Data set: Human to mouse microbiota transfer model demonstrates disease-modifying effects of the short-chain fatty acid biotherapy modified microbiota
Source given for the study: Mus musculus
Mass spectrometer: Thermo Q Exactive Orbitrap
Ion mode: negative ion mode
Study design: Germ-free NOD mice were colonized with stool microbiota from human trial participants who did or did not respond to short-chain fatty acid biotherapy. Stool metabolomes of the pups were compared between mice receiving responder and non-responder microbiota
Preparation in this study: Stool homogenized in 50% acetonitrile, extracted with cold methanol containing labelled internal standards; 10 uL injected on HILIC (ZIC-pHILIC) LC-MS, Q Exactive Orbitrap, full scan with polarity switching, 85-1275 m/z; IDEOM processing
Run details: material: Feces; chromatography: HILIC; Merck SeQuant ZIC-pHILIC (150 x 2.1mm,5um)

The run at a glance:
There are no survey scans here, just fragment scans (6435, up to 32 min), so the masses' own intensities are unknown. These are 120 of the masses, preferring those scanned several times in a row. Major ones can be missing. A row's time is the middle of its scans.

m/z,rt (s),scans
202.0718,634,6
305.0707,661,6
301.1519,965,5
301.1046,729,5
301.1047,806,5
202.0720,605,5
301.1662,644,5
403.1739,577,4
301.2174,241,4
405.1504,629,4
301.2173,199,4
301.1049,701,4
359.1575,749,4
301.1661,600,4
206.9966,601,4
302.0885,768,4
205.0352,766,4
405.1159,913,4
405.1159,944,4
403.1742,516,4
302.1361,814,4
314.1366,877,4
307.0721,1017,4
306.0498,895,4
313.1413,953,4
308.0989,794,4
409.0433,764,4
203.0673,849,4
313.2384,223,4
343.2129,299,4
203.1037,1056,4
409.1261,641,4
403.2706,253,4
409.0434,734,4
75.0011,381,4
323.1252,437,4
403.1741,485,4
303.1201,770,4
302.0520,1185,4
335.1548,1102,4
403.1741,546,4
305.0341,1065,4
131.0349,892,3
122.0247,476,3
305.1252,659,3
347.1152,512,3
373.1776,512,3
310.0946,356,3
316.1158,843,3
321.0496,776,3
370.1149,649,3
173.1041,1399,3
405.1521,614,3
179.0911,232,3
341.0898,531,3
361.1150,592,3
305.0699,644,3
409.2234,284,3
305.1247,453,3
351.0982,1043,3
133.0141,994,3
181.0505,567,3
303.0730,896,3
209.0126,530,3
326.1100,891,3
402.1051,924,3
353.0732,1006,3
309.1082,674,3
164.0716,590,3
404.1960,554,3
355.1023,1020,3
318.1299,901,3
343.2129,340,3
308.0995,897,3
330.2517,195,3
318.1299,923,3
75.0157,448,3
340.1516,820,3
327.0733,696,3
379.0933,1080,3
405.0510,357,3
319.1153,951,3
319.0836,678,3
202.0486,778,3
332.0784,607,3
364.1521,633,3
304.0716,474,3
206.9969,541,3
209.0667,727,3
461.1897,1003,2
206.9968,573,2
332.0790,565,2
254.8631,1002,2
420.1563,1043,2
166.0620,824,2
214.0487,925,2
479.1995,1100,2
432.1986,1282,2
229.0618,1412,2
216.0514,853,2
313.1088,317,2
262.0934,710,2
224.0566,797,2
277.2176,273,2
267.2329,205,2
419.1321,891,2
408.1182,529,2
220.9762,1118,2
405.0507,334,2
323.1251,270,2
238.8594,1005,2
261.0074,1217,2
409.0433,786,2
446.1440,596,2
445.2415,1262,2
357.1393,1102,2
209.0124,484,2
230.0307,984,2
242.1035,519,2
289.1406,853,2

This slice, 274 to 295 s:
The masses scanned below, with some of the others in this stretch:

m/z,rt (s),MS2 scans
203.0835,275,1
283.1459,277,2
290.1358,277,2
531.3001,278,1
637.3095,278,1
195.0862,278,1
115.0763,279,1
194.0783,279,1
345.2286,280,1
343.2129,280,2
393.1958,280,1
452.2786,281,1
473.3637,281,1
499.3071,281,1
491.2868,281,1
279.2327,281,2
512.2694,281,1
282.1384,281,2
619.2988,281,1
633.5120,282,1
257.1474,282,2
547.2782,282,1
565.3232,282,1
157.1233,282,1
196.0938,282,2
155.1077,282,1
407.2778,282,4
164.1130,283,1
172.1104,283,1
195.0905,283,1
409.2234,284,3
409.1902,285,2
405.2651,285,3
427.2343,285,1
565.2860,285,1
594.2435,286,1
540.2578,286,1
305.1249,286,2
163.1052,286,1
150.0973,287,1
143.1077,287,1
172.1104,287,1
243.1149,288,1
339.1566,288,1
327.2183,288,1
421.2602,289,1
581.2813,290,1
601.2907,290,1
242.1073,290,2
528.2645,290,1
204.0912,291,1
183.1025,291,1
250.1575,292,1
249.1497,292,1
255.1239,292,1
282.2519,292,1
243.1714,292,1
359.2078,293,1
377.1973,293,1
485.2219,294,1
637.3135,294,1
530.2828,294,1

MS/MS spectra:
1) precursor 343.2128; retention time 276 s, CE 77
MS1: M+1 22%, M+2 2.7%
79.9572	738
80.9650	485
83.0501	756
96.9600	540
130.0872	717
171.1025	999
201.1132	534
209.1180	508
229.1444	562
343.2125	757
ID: Ion formula C18H31O6-; adduct and structure open.
Peaks:
83.0501 C5H7O-
171.1025 C9H15O3-
201.1132 C10H17O4-
209.1180 C12H17O3-
229.1444 C12H21O4-
343.2125 precursor

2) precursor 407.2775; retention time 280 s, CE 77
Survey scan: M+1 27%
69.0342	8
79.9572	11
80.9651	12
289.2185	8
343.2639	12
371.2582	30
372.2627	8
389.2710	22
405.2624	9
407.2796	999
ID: Low-mass fragments fit 69.0342 C4H5O-.

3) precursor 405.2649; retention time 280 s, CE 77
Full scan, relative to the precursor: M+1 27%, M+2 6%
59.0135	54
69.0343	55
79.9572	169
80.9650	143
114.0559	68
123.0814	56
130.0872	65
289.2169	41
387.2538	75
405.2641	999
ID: Ion formula C24H37O5-; adduct and structure open.

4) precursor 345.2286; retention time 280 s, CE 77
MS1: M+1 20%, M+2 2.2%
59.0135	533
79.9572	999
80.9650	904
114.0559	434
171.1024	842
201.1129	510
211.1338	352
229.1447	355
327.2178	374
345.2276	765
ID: Ion C18H33O6-, likely [M-H]- of C18H34O6; structure open.
Peaks:
59.0135 C2H3O2-
171.1024 C9H15O3-
201.1129 C10H17O4-
211.1338 C12H19O3-
229.1447 C12H21O4-
327.2178 C18H31O5- loss of H2O
345.2276 precursor

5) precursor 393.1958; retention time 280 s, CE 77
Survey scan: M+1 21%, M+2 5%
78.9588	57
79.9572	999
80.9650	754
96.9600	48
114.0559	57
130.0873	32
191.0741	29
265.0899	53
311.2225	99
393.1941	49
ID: Formula candidates: C19H29N4O3S- 0.20. Low-mass fragments fit 114.0559 C5H8NO2-.

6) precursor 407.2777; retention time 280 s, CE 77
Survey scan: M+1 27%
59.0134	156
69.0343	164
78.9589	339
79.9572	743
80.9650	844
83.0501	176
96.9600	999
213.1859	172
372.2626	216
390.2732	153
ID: Low-mass fragments fit 83.0501 C5H7O-, 69.0343 C4H5O-, 59.0134 C2H3O2-.

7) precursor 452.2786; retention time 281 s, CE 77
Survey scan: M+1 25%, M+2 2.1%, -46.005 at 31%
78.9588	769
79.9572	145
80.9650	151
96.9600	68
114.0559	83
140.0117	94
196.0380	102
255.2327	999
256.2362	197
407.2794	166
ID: Level 3: LPE 16:0 | C21H44NO7P | [M-H]-.
Peaks:
78.9588 O3P-
114.0559 C5H8NO2-
140.0117 C2H7NO4P-
196.0380 C5H11NO5P-
255.2327 C16H31O2-

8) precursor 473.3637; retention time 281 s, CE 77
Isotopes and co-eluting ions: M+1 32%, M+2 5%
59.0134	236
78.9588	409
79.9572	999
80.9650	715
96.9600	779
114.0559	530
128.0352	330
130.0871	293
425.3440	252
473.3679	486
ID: Ion C30H49O4-, likely [M-H]- of C30H50O4; structure open. Much of the strong signal is not assigned to this ion.

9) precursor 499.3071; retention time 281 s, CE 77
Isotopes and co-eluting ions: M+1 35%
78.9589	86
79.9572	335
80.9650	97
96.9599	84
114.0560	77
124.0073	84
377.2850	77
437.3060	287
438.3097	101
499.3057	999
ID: Tentative composition C30H43O6-. This ion alone may not settle the call.

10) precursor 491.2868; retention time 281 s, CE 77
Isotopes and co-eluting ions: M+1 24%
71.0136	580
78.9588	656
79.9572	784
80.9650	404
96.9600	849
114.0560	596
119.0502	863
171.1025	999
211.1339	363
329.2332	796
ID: Precursor loses C6H10O5 to 329.2332. Low-mass fragments fit 171.1025 C9H15O3-, 114.0560 C5H8NO2-, 71.0136 C3H3O2-.

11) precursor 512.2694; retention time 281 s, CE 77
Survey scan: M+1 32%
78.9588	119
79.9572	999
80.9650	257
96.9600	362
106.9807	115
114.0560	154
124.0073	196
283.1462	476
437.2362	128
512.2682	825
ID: Ion C26H42NO7S-, likely [M-H]- of C26H43NO7S; structure open. Likely class: Steroids and steroid derivatives.
Peaks:
80.9650 HO3S-
96.9600 HO4S-
106.9807 C2H3O3S-
114.0560 C5H8NO2-
124.0073 C2H6NO3S-
437.2362 C24H37O5S- loss of C2H5NO2
512.2682 precursor

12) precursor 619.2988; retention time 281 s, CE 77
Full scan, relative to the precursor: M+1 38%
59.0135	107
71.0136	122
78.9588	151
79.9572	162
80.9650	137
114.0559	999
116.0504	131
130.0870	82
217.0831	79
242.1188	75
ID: Low-mass fragments fit 130.0870 C6H12NO2-, 116.0504 C8H6N-, 114.0559 C5H8NO2-, 71.0136 C3H3O2-, 59.0135 C2H3O2-.

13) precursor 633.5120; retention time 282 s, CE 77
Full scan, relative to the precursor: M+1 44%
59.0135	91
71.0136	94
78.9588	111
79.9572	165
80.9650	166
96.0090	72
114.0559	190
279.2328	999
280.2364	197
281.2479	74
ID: Tentative composition C39H69O6-.
Peaks:
59.0135 C2H3O2-
71.0136 C3H3O2-
279.2328 C18H31O2-
281.2479 C18H33O2-

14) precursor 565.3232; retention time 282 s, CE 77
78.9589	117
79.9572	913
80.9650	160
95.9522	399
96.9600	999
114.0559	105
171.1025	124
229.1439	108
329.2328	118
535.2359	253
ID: Low-mass fragments fit 171.1025 C9H15O3-, 114.0559 C5H8NO2-. The spectrum may be mixed.

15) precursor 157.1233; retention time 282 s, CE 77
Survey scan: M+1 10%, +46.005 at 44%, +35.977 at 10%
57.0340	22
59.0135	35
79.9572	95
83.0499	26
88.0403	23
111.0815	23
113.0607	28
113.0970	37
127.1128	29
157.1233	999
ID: Ion C9H17O2-, likely [M-H]- of C9H18O2; structure open.
Peaks:
57.0340 C3H5O-
59.0135 C2H3O2- loss of C7H14
83.0499 C5H7O- loss of C4H10O
111.0815 C7H11O- loss of C2H6O
113.0607 C6H9O2- loss of C3H8
113.0970 C7H13O- loss of C2H4O
127.1128 C8H15O- loss of CH2O
157.1233 precursor
Candidates for C9H18O2 [M-H]-, with the chance of each:
4-Methyl-octanoic Acid, CCCCC(C)CCC(=O)O, p=0.16
Perlargonic acid, CCCCCCCCC(=O)O, p=0.09
6-methyloctanoic acid, CCC(C)CCCCC(=O)O, p=0.06
2-ethylheptanoic acid, CCCCCC(CC)C(=O)O, p=0.03
something else, p=0.66

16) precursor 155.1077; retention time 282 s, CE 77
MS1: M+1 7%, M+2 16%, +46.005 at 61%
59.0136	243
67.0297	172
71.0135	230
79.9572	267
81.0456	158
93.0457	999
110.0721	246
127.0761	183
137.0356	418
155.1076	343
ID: Tentative composition C9H15O2-. Much of the strong signal is not assigned to this ion.

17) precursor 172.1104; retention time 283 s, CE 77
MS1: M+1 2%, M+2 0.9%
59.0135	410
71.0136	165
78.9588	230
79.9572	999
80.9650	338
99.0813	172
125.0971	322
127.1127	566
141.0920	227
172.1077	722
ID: Low-mass fragments fit 141.0920 C8H13O2-, 127.1127 C8H15O-, 125.0971 C8H13O-, 99.0813 C6H11O-, 71.0136 C3H3O2-, 59.0135 C2H3O2-.

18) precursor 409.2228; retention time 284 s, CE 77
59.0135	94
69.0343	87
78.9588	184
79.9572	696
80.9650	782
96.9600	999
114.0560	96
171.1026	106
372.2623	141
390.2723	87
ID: Low-mass fragments fit 171.1026 C9H15O3-, 114.0560 C5H8NO2-, 69.0343 C4H5O-, 59.0135 C2H3O2-. The spectrum may be mixed.

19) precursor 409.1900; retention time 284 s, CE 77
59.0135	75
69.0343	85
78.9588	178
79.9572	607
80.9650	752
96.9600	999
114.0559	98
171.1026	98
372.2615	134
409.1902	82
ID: Formula candidates: C18H33O8S- 0.17. Low-mass fragments fit 171.1026 C9H15O3-, 114.0559 C5H8NO2-, 69.0343 C4H5O-, 59.0135 C2H3O2-. The spectrum may be mixed.

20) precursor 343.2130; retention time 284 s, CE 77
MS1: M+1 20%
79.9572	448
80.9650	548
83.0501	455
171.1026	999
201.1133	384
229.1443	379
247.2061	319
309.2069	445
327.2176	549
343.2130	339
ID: Ion formula C18H31O6-; adduct and structure open.
Peaks:
83.0501 C5H7O-
171.1026 C9H15O3-
201.1133 C10H17O4-
229.1443 C12H21O4-
247.2061 C17H27O- loss of CH4O5
343.2130 precursor

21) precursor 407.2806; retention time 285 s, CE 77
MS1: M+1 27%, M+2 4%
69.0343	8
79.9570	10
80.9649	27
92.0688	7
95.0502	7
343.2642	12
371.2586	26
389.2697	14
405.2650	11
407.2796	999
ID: Ion formula C24H39O5-; adduct and structure open. Likely class: Steroids and steroid derivatives.
Peaks:
69.0343 C4H5O-
95.0502 C6H7O-
343.2642 C23H35O2- loss of CH2O2 + H2O
371.2586 C24H35O3- loss of 2 H2O
389.2697 C24H37O4- loss of H2O
407.2796 precursor

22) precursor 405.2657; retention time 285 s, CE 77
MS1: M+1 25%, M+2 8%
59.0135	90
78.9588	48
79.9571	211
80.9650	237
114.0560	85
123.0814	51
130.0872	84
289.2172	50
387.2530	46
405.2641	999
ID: Ion formula C24H37O5-; adduct and structure open.

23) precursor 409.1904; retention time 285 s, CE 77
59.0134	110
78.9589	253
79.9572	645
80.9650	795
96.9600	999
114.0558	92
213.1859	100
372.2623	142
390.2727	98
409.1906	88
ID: Formula candidates: C18H33O8S- 0.15. Low-mass fragments fit 114.0558 C5H8NO2-, 59.0134 C2H3O2-. The spectrum may be mixed.

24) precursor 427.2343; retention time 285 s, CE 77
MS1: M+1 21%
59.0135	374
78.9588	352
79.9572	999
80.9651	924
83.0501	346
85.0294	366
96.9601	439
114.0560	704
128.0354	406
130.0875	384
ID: Tentative composition C22H35O8-. Much of the strong signal is not assigned to this ion.

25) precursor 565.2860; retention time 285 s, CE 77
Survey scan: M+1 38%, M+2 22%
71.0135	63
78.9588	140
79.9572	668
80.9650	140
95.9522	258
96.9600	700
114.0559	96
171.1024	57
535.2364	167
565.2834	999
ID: Low-mass fragments fit 171.1024 C9H15O3-, 114.0559 C5H8NO2-, 71.0135 C3H3O2-.

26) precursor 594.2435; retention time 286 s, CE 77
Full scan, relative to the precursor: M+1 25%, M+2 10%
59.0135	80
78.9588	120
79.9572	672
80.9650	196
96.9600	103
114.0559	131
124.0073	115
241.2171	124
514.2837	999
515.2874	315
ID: Ion C26H44NO10S2-, likely [M-H]- of C26H45NO10S2; structure open. Likely class: Steroids and steroid derivatives.
Peaks:
59.0135 C2H3O2-
80.9650 HO3S-
96.9600 HO4S-
114.0559 C5H8NO2-
124.0073 C2H6NO3S-
241.2171 C15H29O2-
514.2837 C26H44NO7S- loss of SO3
Candidates for C26H45NO10S2 [M-H]-, with the chance of each:
CC(CCC(=O)NCCS(=O)(=O)O)C1CCC2C3C(OS(=O)(=O)O)CC4CC(O)CCC4(C)C3CC(O)C12C, p=0.13
CC(CCC(=O)NCCS(=O)(=O)O)C1CCC2C3C(OS(=O)(=O)O)C(O)C4CC(O)CCC4(C)C3CCC12C, p=0.11
3-Sulfocholyltaurine, CC(CCC(=O)NCCS(=O)(=O)O)C1CCC2C3C(O)CC4CC(OS(=O)(=O)O)CCC4(C)C3CC(O)C12C, p=0.10
something else, p=0.66

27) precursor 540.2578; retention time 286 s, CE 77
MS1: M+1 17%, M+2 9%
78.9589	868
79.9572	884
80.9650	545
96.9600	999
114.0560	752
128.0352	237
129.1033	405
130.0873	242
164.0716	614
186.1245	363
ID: Low-mass fragments fit 130.0873 C6H12NO2-, 129.1033 C6H13N2O-, 128.0352 C5H6NO3-, 114.0560 C5H8NO2-.

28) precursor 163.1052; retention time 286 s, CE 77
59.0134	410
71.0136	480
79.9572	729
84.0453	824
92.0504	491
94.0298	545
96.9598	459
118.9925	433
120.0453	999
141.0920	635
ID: Unassigned. The spectrum may be mixed.

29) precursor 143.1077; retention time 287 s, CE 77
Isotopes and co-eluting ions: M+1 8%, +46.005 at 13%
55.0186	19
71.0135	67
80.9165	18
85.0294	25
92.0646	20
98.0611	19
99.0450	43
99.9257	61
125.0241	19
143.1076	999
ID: Ion C8H15O2-, likely [M-H]- of C8H16O2; structure open.

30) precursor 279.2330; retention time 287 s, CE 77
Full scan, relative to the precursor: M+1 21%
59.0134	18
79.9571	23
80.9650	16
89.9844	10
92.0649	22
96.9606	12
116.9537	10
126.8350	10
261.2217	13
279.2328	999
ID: Tentative composition C18H31O2-. May be an in-source fragment.

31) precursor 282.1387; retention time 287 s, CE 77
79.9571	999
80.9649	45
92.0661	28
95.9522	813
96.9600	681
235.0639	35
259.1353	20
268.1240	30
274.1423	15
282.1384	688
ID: Tentative composition C11H24NO5S-. The spectrum may be mixed.
Peaks:
80.9649 HO3S-
96.9600 HO4S-
282.1384 precursor

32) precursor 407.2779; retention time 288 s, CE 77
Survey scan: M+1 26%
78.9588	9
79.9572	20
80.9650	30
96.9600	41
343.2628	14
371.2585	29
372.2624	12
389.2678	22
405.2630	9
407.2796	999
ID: Ion formula C24H39O5-; adduct and structure open.

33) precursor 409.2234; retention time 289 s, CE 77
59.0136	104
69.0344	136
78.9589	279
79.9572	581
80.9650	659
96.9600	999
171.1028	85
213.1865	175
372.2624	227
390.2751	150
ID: Low-mass fragments fit 171.1028 C9H15O3-, 69.0344 C4H5O-, 59.0136 C2H3O2-. The spectrum may be mixed.

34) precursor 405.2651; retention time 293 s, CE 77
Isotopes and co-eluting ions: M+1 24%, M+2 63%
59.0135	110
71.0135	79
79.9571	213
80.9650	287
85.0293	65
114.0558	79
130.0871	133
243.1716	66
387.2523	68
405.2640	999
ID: Ion formula C24H37O5-; adduct and structure open.

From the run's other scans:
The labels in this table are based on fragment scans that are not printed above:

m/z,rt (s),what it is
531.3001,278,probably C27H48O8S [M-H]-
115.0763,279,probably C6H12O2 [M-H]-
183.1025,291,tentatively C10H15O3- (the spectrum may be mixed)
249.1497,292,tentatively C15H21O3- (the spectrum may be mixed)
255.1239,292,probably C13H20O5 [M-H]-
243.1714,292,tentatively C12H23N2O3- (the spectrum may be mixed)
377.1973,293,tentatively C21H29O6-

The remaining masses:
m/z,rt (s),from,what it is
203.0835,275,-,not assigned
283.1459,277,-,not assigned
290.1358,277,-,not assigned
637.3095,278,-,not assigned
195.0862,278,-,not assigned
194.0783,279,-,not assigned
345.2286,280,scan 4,probably C18H34O6 [M-H]-
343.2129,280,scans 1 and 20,C18H31O6-
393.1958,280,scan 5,not assigned
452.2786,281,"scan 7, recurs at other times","LPE 16:0, C21H44NO7P [M-H]- (perhaps background, or a peak's tail)"
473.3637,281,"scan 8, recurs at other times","probably C30H50O4 [M-H]- (the spectrum may be mixed) (perhaps background, or a peak's tail)"
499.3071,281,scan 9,tentatively C30H43O6-
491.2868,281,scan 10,not assigned
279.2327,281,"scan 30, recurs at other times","tentatively C18H31O2- (perhaps background, or a peak's tail)"
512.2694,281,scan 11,probably C26H43NO7S [M-H]-
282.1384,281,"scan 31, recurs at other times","tentatively C11H24NO5S- (the spectrum may be mixed) (perhaps background, or a peak's tail)"
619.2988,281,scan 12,not assigned
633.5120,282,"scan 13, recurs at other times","tentatively C39H69O6- (perhaps background, or a peak's tail)"
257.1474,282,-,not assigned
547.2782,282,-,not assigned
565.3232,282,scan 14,not assigned
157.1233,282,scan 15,probably C9H18O2 [M-H]-
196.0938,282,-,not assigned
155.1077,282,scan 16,tentatively C9H15O2- (the spectrum may be mixed)
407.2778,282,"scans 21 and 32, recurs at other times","C24H39O5- (perhaps background, or a peak's tail)"
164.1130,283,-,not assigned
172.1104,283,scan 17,not assigned
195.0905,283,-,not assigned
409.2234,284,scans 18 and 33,not assigned
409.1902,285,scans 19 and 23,not assigned
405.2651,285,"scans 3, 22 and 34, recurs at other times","probably C24H37O5- (perhaps background, or a peak's tail)"
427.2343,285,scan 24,tentatively C22H35O8- (the spectrum may be mixed)
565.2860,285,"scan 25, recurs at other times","not assigned (perhaps background, or a peak's tail)"
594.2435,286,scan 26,probably C26H45NO10S2 [M-H]-
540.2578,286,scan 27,not assigned
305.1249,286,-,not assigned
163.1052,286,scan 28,not assigned
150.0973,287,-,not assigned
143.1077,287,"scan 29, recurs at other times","probably C8H16O2 [M-H]- (perhaps background, or a peak's tail)"
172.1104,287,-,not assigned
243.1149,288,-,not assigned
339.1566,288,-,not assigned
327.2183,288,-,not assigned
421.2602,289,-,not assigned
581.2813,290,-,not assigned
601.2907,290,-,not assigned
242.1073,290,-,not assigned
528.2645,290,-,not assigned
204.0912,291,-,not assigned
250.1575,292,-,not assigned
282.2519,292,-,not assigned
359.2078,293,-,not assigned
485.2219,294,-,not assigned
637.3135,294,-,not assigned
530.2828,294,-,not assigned